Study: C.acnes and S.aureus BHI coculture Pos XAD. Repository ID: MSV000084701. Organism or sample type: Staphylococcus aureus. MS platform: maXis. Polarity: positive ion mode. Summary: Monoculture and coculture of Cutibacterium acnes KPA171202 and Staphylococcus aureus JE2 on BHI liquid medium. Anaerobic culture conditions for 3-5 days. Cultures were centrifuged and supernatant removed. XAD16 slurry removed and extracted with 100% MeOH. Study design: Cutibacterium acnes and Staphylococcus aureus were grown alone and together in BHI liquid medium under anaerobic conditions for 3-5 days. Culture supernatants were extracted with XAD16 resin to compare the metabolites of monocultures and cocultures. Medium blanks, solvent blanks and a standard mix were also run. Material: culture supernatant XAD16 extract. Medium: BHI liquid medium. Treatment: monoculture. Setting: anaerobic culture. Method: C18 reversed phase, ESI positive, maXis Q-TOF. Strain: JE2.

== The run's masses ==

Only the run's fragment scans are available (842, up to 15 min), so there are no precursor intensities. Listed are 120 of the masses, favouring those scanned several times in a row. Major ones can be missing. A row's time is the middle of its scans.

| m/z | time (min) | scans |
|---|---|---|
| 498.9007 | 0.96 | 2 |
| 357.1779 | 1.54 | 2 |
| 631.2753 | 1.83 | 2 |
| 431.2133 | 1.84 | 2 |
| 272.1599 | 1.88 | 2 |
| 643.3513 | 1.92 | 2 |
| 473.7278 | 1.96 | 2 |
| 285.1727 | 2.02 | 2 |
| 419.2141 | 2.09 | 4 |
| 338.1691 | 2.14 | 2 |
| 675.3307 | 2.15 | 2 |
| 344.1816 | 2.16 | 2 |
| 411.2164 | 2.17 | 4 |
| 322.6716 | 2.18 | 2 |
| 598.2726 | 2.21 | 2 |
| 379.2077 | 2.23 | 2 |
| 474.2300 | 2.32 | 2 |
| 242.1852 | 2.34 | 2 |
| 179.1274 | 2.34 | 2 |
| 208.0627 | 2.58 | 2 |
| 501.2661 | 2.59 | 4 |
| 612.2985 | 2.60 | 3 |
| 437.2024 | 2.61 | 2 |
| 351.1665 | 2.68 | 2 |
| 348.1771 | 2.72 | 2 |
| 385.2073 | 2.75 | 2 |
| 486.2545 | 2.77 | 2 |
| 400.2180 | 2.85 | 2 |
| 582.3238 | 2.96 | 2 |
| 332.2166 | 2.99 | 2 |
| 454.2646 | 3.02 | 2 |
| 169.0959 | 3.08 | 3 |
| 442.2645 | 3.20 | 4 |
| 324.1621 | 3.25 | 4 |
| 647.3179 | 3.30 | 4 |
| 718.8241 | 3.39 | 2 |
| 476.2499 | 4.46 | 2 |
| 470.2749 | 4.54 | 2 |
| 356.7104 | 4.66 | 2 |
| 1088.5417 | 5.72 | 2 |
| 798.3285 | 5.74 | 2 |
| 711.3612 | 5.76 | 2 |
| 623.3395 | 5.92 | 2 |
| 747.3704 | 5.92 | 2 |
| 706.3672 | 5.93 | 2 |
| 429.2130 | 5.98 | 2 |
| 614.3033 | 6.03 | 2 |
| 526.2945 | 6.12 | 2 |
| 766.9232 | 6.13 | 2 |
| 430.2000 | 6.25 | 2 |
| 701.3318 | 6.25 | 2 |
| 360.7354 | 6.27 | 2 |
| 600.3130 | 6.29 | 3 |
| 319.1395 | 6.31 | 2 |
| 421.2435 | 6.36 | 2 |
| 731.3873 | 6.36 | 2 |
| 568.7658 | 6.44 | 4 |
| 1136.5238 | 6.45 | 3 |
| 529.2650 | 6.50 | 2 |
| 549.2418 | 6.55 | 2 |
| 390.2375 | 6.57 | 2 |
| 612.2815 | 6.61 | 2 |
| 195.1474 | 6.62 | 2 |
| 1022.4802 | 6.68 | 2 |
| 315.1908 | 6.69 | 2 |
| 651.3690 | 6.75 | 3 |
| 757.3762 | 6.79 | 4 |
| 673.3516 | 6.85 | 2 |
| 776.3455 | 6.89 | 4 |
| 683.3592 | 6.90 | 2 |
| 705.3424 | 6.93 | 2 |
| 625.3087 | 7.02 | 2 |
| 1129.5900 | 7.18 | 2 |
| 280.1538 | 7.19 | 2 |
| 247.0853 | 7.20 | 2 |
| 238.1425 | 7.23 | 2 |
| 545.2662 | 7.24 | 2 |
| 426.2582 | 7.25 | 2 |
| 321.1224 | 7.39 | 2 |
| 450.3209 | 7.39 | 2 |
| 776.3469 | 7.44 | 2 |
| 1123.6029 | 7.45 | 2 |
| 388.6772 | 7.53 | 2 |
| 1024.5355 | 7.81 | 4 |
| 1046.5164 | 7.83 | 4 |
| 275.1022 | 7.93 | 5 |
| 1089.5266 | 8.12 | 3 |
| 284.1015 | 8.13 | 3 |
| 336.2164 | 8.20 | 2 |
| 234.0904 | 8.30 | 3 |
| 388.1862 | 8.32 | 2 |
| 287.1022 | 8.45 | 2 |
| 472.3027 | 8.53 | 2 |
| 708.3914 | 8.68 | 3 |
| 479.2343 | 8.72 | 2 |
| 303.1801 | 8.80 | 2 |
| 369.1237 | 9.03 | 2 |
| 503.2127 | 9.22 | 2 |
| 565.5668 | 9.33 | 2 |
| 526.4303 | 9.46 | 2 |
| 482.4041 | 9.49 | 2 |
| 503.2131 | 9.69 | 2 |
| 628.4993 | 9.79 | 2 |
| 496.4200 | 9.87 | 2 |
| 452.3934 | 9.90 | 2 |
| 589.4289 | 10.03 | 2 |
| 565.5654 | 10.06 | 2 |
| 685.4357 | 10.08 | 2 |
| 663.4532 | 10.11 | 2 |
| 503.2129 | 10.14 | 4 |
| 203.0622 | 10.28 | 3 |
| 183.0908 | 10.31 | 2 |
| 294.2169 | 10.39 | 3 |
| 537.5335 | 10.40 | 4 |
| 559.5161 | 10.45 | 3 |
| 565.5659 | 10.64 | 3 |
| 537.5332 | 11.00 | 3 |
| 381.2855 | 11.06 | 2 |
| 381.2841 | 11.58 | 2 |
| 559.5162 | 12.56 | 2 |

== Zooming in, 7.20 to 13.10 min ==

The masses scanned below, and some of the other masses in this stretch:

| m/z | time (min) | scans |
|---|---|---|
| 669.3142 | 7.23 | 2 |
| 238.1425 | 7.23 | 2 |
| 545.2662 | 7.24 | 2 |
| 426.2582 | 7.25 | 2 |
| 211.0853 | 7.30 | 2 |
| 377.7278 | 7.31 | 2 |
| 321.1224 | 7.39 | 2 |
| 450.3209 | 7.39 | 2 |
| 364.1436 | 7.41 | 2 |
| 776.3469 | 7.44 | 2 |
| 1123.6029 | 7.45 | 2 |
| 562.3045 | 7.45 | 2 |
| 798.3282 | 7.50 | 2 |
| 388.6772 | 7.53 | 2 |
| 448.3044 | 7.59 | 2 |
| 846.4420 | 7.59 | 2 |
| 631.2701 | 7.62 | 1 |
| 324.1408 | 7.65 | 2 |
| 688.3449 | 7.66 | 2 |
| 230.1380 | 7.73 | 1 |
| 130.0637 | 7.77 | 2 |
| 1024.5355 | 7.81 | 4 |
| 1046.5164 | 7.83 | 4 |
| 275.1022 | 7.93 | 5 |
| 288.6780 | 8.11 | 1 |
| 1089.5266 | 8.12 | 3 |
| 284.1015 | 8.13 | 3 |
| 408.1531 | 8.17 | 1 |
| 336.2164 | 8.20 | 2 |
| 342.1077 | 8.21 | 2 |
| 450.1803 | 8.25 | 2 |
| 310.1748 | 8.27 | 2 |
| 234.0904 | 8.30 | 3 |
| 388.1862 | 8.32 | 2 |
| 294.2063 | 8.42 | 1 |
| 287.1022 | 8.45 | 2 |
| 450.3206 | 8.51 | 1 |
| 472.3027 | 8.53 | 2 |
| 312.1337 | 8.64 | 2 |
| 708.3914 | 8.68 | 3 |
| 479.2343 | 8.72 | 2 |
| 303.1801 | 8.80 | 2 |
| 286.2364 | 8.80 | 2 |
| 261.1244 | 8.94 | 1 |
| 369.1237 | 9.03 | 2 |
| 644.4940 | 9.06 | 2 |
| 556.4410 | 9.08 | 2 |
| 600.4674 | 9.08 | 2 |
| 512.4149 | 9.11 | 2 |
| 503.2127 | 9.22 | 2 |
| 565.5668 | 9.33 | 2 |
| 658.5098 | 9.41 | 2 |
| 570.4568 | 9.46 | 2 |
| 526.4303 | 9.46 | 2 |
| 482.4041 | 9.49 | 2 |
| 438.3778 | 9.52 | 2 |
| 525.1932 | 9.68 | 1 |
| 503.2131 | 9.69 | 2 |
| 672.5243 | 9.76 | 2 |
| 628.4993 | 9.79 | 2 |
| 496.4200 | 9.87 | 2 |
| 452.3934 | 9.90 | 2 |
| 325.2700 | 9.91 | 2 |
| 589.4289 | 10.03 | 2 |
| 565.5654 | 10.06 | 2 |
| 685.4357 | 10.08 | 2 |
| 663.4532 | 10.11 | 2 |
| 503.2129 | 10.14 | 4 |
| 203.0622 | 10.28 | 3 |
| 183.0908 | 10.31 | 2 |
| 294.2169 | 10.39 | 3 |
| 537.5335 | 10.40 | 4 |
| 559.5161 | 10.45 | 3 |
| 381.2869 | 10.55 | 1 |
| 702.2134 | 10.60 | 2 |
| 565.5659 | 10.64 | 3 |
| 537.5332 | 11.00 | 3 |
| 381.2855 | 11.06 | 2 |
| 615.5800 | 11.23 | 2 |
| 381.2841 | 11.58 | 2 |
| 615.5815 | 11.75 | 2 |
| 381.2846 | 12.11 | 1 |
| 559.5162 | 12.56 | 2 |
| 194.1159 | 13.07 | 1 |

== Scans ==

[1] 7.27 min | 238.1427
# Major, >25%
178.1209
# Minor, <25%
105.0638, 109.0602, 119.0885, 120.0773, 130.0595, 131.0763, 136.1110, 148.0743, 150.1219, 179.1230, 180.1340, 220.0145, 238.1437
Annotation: C13H20NO3+; most likely C13H19NO3 as [M+H]+. No structure assigned. A better scan would help confirm this. Estimated probability 0.83.
Assigned peaks: m/z 136.1110 C9H14N+ | m/z 148.0743 C9H10NO+ loss of C4H10O2 | m/z 178.1209 C11H16NO+ loss of C2H4O2 | m/z 238.1437 precursor

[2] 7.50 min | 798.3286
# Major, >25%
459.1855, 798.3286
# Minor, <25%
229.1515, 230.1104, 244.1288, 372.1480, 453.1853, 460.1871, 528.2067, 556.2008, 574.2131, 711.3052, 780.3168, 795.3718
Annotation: Ion formula probably C35H49N7NaO13+. This ion alone may not settle the call. Estimated probability 0.66.
Assigned peaks: m/z 780.3168 C35H47N7NaO12+ loss of H2O | m/z 798.3286 precursor

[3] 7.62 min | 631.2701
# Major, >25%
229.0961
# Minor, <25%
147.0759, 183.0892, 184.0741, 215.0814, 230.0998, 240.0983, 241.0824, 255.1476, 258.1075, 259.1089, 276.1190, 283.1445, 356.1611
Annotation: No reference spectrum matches. Candidate ion formulas, none certain: C28H43N2O14+ 0.10.

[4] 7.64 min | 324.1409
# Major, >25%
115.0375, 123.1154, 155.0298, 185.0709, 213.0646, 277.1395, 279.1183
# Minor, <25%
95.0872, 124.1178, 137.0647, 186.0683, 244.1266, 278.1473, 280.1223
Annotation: C14H23NNaO6+; most likely C14H23NO6 as [M+Na]+. No structure assigned. Estimated probability 0.81.
Assigned peaks: m/z 115.0375 C5H7O3+ | m/z 123.1154 C9H15+ | m/z 155.0298 C5H8NaO4+ | m/z 279.1183 C13H20NaO5+ loss of CH3NO

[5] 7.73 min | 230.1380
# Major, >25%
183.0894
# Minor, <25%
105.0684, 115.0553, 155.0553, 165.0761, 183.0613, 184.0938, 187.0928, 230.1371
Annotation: Ion formula probably C11H20NO4+. A better scan would help confirm this.

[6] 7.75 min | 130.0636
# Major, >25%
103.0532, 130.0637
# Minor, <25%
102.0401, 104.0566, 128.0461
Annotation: Ion formula C9H8N+; adduct and structure open. A better scan would help confirm this. Estimated probability 0.92.
Assigned peaks: m/z 103.0532 C8H7+ loss of HCN | m/z 130.0637 precursor

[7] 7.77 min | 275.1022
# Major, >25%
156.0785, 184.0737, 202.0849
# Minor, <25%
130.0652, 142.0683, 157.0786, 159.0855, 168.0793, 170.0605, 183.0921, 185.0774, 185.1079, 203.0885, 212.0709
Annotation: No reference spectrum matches. Candidate ion formulas, none certain: C14H15N2O4+ 0.61. Top candidate: [M+H]+ of C14H14N2O4. Assuming C14H15N2O4+: peaks explained: 202.0849 C12H12NO2+, 168.0793 C12H10N+, 156.0785 C11H10N+, 130.0652 C9H8N+.

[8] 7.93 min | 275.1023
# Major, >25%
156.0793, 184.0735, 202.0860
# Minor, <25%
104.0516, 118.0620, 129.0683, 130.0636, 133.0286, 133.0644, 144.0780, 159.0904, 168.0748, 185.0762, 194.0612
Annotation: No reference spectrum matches. Candidate ion formulas, none certain: C14H15N2O4+ 0.77. Top candidate: [M+H]+ of C14H14N2O4. Assuming C14H15N2O4+: assigned product ions: 202.0860 C12H12NO2+, 159.0904 C10H11N2+, 156.0793 C11H10N+, 133.0644 C9H9O+, 133.0286 C8H5O2+, 130.0636 C9H8N+, 129.0683 C10H9+.

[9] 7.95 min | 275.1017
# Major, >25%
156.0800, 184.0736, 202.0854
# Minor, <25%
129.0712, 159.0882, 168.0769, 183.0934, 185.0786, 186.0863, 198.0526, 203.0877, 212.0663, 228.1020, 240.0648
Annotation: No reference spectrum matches. Candidate ion formulas, none certain: C14H15N2O4+ 0.75. Top candidate: [M+H]+ of C14H14N2O4. Assuming C14H15N2O4+: assigned product ions: 240.0648 C14H10NO3+, 202.0854 C12H12NO2+, 198.0526 C12H8NO2+, 156.0800 C11H10N+.

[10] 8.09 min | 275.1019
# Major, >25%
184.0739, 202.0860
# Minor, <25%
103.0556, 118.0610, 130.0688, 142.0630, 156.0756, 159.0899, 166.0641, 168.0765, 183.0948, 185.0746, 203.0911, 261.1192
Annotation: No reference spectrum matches. Candidate ion formulas, none certain: C14H15N2O4+ 0.71. Top candidate: [M+H]+ of C14H14N2O4. Assuming C14H15N2O4+: fragment formulas: 202.0860 C12H12NO2+, 166.0641 C12H8N+, 159.0899 C10H11N2+, 142.0630 C10H8N+.

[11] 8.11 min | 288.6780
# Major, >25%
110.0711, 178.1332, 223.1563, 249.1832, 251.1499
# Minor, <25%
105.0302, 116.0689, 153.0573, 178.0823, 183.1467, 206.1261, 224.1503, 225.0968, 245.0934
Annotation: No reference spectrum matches. Formula: undetermined.

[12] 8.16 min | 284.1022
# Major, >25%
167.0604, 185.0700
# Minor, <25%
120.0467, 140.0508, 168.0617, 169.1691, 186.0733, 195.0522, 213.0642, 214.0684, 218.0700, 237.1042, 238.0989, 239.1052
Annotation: [M+H]+ of C15H13N3O3; best candidate, uncertain: 2-(9H-pyrido[3,4-b]indole-3-carbonylamino)propanoic acid, CC(NC(=O)c1cc2c(cn1)[nH]c1ccccc12)C(=O)O. Estimated probability 0.50.
Structure candidates for C15H13N3O3 [M+H]+, most likely first: 2-(9H-pyrido[3,4-b]indole-3-carbonylamino)propanoic acid, CC(NC(=O)c1cc2c(cn1)[nH]c1ccccc12)C(=O)O, p=50% | CC(NC(=O)c1nccc2c1[nH]c1ccccc12)C(=O)O (in silico), p=8% | something else, p=42%
Assigned peaks: m/z 167.0604 C11H7N2+ | m/z 185.0700 C11H9N2O+ loss of C4H5NO2 | m/z 195.0522 C12H7N2O+ loss of C3H7NO2 | m/z 213.0642 C12H9N2O2+ loss of C3H5NO

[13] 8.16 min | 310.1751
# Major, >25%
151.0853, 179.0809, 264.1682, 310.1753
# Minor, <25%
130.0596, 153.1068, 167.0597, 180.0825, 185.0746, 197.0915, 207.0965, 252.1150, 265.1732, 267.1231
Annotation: C15H24N3O4+; most likely C15H23N3O4 as [M+H]+. No structure assigned. A better scan would help confirm this. Estimated probability 0.77.
Assigned peaks: m/z 130.0596 C4H8N3O2+ | m/z 151.0853 C8H11N2O+ | m/z 167.0597 C11H7N2+ | m/z 179.0809 C9H11N2O2+ | m/z 197.0915 C9H13N2O3+ | m/z 264.1682 C14H22N3O2+ loss of CH2O2 | m/z 310.1753 precursor

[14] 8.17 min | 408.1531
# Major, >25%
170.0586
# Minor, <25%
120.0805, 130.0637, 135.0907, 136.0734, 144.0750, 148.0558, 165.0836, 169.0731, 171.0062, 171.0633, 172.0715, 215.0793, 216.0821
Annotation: C22H22N3O5+; most likely C22H21N3O5 as [M+H]+. No structure assigned. A better scan would help confirm this. Estimated probability 0.75.
Assigned peaks: m/z 120.0805 C8H10N+ | m/z 130.0637 C9H8N+ | m/z 169.0731 C11H9N2+ | m/z 170.0586 C11H8NO+ | m/z 215.0793 C12H11N2O2+

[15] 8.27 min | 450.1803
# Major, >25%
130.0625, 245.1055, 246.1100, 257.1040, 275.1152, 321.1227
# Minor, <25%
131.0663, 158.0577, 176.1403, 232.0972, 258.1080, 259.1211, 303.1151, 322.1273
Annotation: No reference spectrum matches. Candidate ion formulas, none certain: C28H24N3O3+ 0.14.

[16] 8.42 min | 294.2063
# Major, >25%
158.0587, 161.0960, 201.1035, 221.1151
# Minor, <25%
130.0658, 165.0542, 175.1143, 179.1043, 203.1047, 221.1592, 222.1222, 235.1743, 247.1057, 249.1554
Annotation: Tentatively dopamine-C9:0, CCCCCCCCC(=O)NCCc1ccc(O)c(O)c1 or a related isomer (C17H27NO3, [M+H]+). Estimated probability 0.56.
Structure candidates for C17H27NO3 [M+H]+, most likely first: dopamine-C9:0, CCCCCCCCC(=O)NCCc1ccc(O)c(O)c1, p=35% | something else, p=65%
Assigned peaks: m/z 158.0587 C10H8NO+ | m/z 161.0960 C11H13O+ | m/z 165.0542 C9H9O3+ | m/z 179.1043 C11H15O2+ | m/z 221.1151 C13H17O3+ loss of C4H11N

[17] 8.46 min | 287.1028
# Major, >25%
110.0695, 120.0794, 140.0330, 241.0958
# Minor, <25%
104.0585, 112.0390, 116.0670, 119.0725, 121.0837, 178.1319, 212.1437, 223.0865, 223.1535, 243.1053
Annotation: [M+H]+ of C15H14N2O4; best candidate, uncertain: O=C(NC(Cc1ccccc1)C(=O)O)c1ncccc1O. Estimated probability 0.57. Class: Carboxylic acids and derivatives.
Structure candidates for C15H14N2O4 [M+H]+, most likely first: O=C(NC(Cc1ccccc1)C(=O)O)c1ncccc1O, p=57% | something else, p=43%
Assigned peaks: m/z 112.0390 C5H6NO2+ | m/z 120.0794 C8H10N+ | m/z 140.0330 C6H6NO3+ | m/z 223.0865 C14H11N2O+ loss of CH2O2 + H2O | m/z 241.0958 C14H13N2O2+ loss of CH2O2

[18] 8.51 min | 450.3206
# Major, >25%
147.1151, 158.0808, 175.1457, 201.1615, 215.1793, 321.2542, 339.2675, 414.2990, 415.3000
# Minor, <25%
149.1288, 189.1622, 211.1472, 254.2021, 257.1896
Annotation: Glycoursodeoxycholic acid, CC(CCC(=O)NCC(=O)O)C1CCC2C3C(O)CC4CC(O)CCC4(C)C3CCC12C or a close isomer (C26H43NO5, [M+H]+). Estimated probability 0.98. Class: Steroids and steroid derivatives.
Structure candidates for C26H43NO5 [M+H]+, most likely first: Glycoursodeoxycholic acid, CC(CCC(=O)NCC(=O)O)C1CCC2C3C(O)CC4CC(O)CCC4(C)C3CCC12C, p=41% | glycodeoxycholic acid, CC(CCC(=O)NCC(=O)O)C1CCC2C3CCC4CC(O)CCC4(C)C3CC(O)C12C, p=3% | something else, p=56%
Assigned peaks: m/z 147.1151 C11H15+ | m/z 158.0808 C7H12NO3+ | m/z 175.1457 C13H19+ | m/z 189.1622 C14H21+ | m/z 201.1615 C15H21+ | m/z 211.1472 C16H19+ | m/z 215.1793 C16H23+ | m/z 257.1896 C18H25O+ | m/z 321.2542 C24H33+ | m/z 339.2675 C24H35O+ | m/z 414.2990 C26H40NO3+ loss of 2 H2O

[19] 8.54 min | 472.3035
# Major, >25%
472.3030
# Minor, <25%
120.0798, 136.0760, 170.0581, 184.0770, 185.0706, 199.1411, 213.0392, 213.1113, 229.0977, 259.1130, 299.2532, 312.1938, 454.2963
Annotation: Elutes with scan 18, and together they fit one molecule, C26H43NO5, as [M+H]+ there and [M+Na]+ here. So this ion is probably C26H43NNaO5+.

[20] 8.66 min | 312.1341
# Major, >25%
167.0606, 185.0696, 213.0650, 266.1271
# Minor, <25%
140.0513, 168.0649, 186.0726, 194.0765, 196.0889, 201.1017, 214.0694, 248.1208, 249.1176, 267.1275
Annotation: [M+H]+ of C17H17N3O3; best candidate, uncertain: CC(C)C(NC(=O)c1cc2c(cn1)[nH]c1ccccc12)C(=O)O. Estimated probability 0.56.
Structure candidates for C17H17N3O3 [M+H]+, most likely first: CC(C)C(NC(=O)c1cc2c(cn1)[nH]c1ccccc12)C(=O)O, p=56% | CC(C)C(NC(=O)c1nccc2c1[nH]c1ccccc12)C(=O)O (in silico), p=5% | something else, p=39%
Assigned peaks: m/z 185.0696 C11H9N2O+ | m/z 201.1017 C12H13N2O+ | m/z 213.0650 C12H9N2O2+ loss of C5H9NO | m/z 266.1271 C16H16N3O+ loss of CH2O2

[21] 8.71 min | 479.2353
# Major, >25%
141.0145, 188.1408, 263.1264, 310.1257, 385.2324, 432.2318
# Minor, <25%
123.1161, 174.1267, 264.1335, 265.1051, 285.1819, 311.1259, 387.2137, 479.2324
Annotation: Ion formula probably C22H36N2NaO8+. Estimated probability 0.77.
Assigned peaks: m/z 123.1161 C9H15+ | m/z 141.0145 C4H6NaO4+ | m/z 174.1267 C12H16N+ | m/z 263.1264 C15H19O4+ | m/z 265.1051 C14H17O5+ | m/z 311.1259 C19H19O4+ | m/z 385.2324 C19H33N2O6+ loss of C3H3NaO2 | m/z 387.2137 C21H32NaO5+ loss of CH4N2O3 | m/z 479.2324 precursor

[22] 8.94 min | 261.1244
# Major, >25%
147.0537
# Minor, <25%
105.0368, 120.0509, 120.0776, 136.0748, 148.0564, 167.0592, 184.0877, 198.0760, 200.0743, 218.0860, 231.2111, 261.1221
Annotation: C14H17N2O3+; most likely C14H16N2O3 as [M+H]+. No structure assigned. A better scan would help confirm this. Estimated probability 0.77.
Assigned peaks: m/z 136.0748 C8H10NO+ | m/z 147.0537 C8H7N2O+ | m/z 167.0592 C11H7N2+ | m/z 261.1221 precursor

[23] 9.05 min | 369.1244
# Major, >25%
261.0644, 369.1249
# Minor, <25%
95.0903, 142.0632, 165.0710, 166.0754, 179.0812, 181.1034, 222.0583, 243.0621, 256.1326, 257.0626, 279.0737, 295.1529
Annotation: C21H22O4P+; most likely C21H21O4P as [M+H]+. No structure assigned.

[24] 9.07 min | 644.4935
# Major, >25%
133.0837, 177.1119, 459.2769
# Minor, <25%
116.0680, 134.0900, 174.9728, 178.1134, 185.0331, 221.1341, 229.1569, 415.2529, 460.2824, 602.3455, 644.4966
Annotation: [M+NH4]+ of C32H66O11; probably CCCCCCCCCCCCOCCOCCOCCOCCOCCOCCOCCOCCOCCOCCO or a near isomer. Estimated probability 0.70.
Assigned peaks: m/z 133.0837 C6H13O3+ | m/z 177.1119 C8H17O4+ | m/z 229.1569 C16H21O+ | m/z 415.2529 C18H39O10+ | m/z 459.2769 C20H43O11+ | m/z 644.4966 precursor

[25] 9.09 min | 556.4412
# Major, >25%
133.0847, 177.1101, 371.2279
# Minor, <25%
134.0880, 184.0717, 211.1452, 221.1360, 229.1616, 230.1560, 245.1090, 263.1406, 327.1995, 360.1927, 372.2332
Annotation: C28H62NO9+; most likely C28H58O9 as [M+NH4]+. No structure assigned. Estimated probability 0.89.
Structure candidates for C28H58O9 [M+NH4]+, most likely first: Octaethylene glycol monododecyl ether, CCCCCCCCCCCCOCCOCCOCCOCCOCCOCCOCCOCCO, p=47% | something else, p=53%
Assigned peaks: m/z 133.0847 C6H13O3+ | m/z 177.1101 C8H17O4+ | m/z 211.1452 C16H19+ | m/z 221.1360 C10H21O5+ | m/z 327.1995 C14H31O8+

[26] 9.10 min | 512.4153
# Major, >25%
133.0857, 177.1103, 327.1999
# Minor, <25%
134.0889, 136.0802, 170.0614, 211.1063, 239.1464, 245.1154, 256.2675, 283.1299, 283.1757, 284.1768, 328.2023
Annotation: C26H58NO8+; most likely C26H54O8 as [M+NH4]+. No structure assigned. A better scan would help confirm this. Estimated probability 0.70.
Structure candidates for C26H54O8 [M+NH4]+, most likely first: Dodecylheptaglycol, CCCCCCCCCCCCOCCOCCOCCOCCOCCOCCOCCO, p=27% | something else, p=73%
Assigned peaks: m/z 133.0857 C6H13O3+ | m/z 177.1103 C8H17O4+ | m/z 239.1464 C10H23O6+ | m/z 327.1999 C14H31O8+

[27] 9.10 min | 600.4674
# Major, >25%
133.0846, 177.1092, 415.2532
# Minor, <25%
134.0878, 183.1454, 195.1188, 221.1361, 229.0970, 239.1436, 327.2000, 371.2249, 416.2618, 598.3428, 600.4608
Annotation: [M+NH4]+ of C30H62O10; probably Polidocanol, CCCCCCCCCCCCOCCOCCOCCOCCOCCOCCOCCOCCOCCO or a near isomer. Estimated probability 0.72. Class: Organooxygen compounds.
Assigned peaks: m/z 133.0846 C6H13O3+ | m/z 177.1092 C8H17O4+ | m/z 221.1361 C10H21O5+ | m/z 327.2000 C14H31O8+ | m/z 371.2249 C16H35O9+ | m/z 415.2532 C18H39O10+ | m/z 600.4608 precursor

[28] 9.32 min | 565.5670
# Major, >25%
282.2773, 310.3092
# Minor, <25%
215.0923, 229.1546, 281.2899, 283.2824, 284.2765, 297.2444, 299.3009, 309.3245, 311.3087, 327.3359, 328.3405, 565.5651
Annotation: [M+H]+ of C36H72N2O2; probably N-[2-(hexadecanoylamino)ethyl]octadecanamide, CCCCCCCCCCCCCCCCCC(=O)NCCNC(=O)CCCCCCCCCCCCCCC or a near isomer. Estimated probability 0.72.
Assigned peaks: m/z 282.2773 C18H36NO+ | m/z 299.3009 C18H39N2O+ | m/z 309.3245 C20H41N2+ | m/z 310.3092 C20H40NO+ | m/z 327.3359 C20H43N2O+ | m/z 565.5651 precursor

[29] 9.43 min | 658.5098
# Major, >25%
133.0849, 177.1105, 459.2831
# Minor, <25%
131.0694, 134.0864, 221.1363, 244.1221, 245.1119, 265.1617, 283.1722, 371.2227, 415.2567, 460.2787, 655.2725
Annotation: C33H72NO11+; most likely C33H68O11 as [M+NH4]+. No structure assigned. Estimated probability 0.86.
Structure candidates for C33H68O11 [M+NH4]+, most likely first: CCCCCCCCCCCC(C)OCCOCCOCCOCCOCCOCCOCCOCCOCCOCCO, p=13% | C13-Alcohol-10-ethoxylate, CCCCCCCCCCCCCOCCOCCOCCOCCOCCOCCOCCOCCOCCOCCO, p=11% | something else, p=76%
Assigned peaks: m/z 131.0694 C6H11O3+ | m/z 133.0849 C6H13O3+ | m/z 177.1105 C8H17O4+ | m/z 221.1363 C10H21O5+ | m/z 265.1617 C12H25O6+ | m/z 283.1722 C12H27O7+ | m/z 371.2227 C16H35O9+

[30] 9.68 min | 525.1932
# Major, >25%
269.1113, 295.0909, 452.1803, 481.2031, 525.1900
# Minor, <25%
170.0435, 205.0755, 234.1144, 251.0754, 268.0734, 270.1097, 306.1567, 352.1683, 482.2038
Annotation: Ion formula probably C24H30N4NaO8+. This ion alone may not settle the call. Estimated probability 0.62.
Assigned peaks: m/z 170.0435 C7H8NO4+ | m/z 205.0755 C14H9N2+ | m/z 452.1803 C24H26N3O6+ | m/z 481.2031 C23H30N4NaO6+ loss of CO2 | m/z 525.1900 precursor

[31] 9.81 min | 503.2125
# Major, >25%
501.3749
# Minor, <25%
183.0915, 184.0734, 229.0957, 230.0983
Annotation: Ion formula probably C24H31N4O8+. A better scan would help confirm this. Some main peaks are unassigned, so the spectrum may be mixed.

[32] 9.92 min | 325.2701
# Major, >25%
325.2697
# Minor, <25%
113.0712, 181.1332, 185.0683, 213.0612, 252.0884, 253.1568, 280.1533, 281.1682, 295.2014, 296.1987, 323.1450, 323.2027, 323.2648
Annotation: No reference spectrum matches. Formula: undetermined. Fragments with one fitting formula: 113.0712 C5H9N2O+.

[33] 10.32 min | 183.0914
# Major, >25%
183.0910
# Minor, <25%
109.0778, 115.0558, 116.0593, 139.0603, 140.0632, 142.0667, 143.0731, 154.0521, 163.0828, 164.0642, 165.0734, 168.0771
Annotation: Ion formula C12H11N2+; adduct and structure open.

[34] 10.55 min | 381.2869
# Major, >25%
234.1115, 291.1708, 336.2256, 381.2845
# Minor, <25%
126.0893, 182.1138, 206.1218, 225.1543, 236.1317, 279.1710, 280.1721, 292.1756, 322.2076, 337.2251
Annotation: C20H37N4O3+; most likely C20H36N4O3 as [M+H]+. No structure assigned.

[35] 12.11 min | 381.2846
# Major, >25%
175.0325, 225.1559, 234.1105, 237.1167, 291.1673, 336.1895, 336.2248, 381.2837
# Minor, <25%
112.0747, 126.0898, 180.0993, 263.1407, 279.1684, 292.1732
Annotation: Ion formula probably C20H37N4O3+. A better scan would help confirm this.

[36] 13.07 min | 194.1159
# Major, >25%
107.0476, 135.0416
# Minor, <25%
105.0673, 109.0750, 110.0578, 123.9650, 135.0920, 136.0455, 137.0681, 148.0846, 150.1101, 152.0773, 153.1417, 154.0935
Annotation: Ion formula C11H16NO2+; adduct and structure open. A better scan would help confirm this. Estimated probability 0.98.
Structure candidates, most likely first: (4-carboxyphenyl)methyl-trimethylazanium, C[N+](C)(C)Cc1ccc(C(=O)O)cc1 as [M]+, p=13% | 2-phenyl-2-(trimethylazaniumyl)acetate, C[N+](C)(C)C(C(=O)[O-])c1ccccc1 as [M+H]+, p=3% | C[N+](C)(C)CC(=O)c1ccc(O)cc1 as [M]+ (in silico), p=3% | something else, p=81%
Assigned peaks: m/z 107.0476 C7H7O+ loss of C4H9NO | m/z 110.0578 C6H8NO+ loss of C5H8O | m/z 135.0416 C8H7O2+ loss of C3H9N

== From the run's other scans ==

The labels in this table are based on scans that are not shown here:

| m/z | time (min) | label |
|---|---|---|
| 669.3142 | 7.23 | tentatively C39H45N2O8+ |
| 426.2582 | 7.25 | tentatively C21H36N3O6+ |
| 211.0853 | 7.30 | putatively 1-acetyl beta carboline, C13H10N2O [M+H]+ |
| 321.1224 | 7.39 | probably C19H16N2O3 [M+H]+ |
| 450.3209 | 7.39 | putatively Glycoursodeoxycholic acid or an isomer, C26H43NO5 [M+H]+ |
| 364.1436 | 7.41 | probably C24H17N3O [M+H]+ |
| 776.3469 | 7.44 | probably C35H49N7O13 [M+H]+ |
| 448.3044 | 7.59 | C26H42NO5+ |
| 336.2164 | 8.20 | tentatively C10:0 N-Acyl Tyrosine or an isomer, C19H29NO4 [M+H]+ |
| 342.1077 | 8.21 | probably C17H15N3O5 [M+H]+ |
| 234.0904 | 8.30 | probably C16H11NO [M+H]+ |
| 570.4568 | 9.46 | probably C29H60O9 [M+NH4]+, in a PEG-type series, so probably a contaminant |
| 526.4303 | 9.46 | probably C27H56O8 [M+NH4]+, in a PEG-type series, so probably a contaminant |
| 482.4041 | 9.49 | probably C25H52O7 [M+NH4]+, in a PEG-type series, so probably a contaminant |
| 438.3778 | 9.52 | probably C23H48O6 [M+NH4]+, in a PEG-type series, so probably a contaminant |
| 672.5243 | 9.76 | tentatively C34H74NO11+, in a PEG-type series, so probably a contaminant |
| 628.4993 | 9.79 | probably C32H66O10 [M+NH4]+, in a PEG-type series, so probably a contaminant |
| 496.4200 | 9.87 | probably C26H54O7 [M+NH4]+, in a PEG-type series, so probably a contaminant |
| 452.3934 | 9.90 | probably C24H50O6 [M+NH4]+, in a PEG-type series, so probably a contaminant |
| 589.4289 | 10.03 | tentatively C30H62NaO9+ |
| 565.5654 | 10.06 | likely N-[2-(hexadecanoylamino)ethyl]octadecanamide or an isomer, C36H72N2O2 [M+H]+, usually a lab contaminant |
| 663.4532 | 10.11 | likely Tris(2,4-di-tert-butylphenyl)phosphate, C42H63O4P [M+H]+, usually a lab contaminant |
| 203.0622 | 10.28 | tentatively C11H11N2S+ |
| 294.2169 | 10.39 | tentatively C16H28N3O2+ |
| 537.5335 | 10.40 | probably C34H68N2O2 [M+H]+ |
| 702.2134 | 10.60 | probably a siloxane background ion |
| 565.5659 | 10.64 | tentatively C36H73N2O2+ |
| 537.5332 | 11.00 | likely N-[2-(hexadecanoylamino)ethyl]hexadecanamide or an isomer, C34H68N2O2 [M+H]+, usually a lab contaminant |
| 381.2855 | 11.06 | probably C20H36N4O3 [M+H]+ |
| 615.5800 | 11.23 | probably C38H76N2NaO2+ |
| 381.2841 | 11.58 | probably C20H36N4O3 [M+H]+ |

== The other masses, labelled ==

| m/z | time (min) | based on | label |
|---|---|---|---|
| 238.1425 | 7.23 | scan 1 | probably C13H19NO3 [M+H]+ |
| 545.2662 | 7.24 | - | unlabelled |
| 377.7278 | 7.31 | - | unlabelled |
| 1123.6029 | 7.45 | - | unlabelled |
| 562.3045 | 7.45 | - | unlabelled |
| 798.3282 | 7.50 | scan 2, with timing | probably [M+Na]+ of the molecule that gives 776.3469 (C35H49N7O13) |
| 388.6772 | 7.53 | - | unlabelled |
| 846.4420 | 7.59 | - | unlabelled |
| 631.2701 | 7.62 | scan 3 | unlabelled |
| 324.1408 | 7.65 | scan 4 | probably C14H23NO6 [M+Na]+ |
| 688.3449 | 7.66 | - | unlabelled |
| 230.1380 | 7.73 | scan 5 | tentatively C11H20NO4+ |
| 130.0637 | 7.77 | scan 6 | probably C9H8N+ |
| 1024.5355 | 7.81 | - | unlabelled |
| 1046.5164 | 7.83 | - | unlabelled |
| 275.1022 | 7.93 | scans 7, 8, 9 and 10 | unlabelled |
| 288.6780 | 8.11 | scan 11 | unlabelled |
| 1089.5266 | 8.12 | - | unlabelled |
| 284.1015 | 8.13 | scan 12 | tentatively 2-(9H-pyrido[3,4-b]indole-3-carbonylamino)propanoic acid, C15H13N3O3 [M+H]+ |
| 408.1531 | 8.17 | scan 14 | probably C22H21N3O5 [M+H]+ |
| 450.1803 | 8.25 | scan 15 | unlabelled |
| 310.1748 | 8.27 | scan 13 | probably C15H23N3O4 [M+H]+ |
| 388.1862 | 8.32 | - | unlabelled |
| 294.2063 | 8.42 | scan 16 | tentatively dopamine-C9:0 or an isomer, C17H27NO3 [M+H]+ |
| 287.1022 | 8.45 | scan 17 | tentatively O=C(NC(Cc1ccccc1)C(=O)O)c1ncccc1O, C15H14N2O4 [M+H]+ |
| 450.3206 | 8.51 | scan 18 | Glycoursodeoxycholic acid or an isomer, C26H43NO5 [M+H]+ |
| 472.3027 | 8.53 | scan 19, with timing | probably [M+Na]+ of the molecule that gives 450.3206 (Glycoursodeoxycholic acid or an isomer) |
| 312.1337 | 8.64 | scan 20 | tentatively CC(C)C(NC(=O)c1cc2c(cn1)[nH]c1ccccc12)C(=O)O, C17H17N3O3 [M+H]+ |
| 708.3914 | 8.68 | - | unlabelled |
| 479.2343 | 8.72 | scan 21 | tentatively C22H36N2NaO8+ |
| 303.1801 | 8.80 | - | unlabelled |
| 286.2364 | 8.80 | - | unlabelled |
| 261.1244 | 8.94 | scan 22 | probably C14H16N2O3 [M+H]+ |
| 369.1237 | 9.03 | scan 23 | probably C21H21O4P [M+H]+ |
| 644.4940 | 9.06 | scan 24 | likely CCCCCCCCCCCCOCCOCCOCCOCCOCCOCCOCCOCCOCCOCCO or an isomer, C32H66O11 [M+NH4]+, usually a lab contaminant |
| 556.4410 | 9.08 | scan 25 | probably C28H58O9 [M+NH4]+, in a PEG-type series, so probably a contaminant |
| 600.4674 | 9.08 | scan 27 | likely Polidocanol or an isomer, C30H62O10 [M+NH4]+, usually a lab contaminant |
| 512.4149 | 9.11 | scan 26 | probably C26H54O8 [M+NH4]+, in a PEG-type series, so probably a contaminant |
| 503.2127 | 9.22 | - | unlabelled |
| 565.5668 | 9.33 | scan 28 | likely N-[2-(hexadecanoylamino)ethyl]octadecanamide or an isomer, C36H72N2O2 [M+H]+, usually a lab contaminant |
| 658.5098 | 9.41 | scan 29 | probably C33H68O11 [M+NH4]+ |
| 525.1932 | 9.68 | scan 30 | tentatively C24H30N4NaO8+ |
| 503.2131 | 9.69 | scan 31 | tentatively C24H31N4O8+ (the spectrum may be mixed) |
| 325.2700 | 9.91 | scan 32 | unlabelled |
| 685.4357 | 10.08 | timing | probably [M+Na]+ of the molecule that gives 663.4532 (likely Tris(2,4-di-tert-butylphenyl)phosphate), usually a lab contaminant |
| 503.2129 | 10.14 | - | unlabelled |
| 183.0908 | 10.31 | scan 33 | probably C12H11N2+ |
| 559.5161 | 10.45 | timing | probably [M+Na]+ of the molecule that gives 537.5335 (C34H68N2O2) |
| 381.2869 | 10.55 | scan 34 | probably C20H36N4O3 [M+H]+ |
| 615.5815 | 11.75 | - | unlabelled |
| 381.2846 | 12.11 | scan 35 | tentatively C20H37N4O3+ |
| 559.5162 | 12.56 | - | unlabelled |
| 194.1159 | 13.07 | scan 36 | probably C11H16NO2+ |

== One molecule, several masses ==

- At 7.44 min, 2 masses probably come from one molecule, C35H49N7O13: 776.3469 [M+H]+ and 798.3282 [M+Na]+.
- At 8.51 min, 2 masses probably come from one molecule, Glycoursodeoxycholic acid or an isomer (C26H43NO5): 450.3206 [M+H]+ and 472.3027 [M+Na]+.
- At 10.11 min, 2 masses probably come from one molecule, likely Tris(2,4-di-tert-butylphenyl)phosphate (C42H63O4P), usually a lab contaminant: 663.4532 [M+H]+ and 685.4357 [M+Na]+.
- At 10.40 min, 2 masses probably come from one molecule, C34H68N2O2: 537.5335 [M+H]+ and 559.5161 [M+Na]+.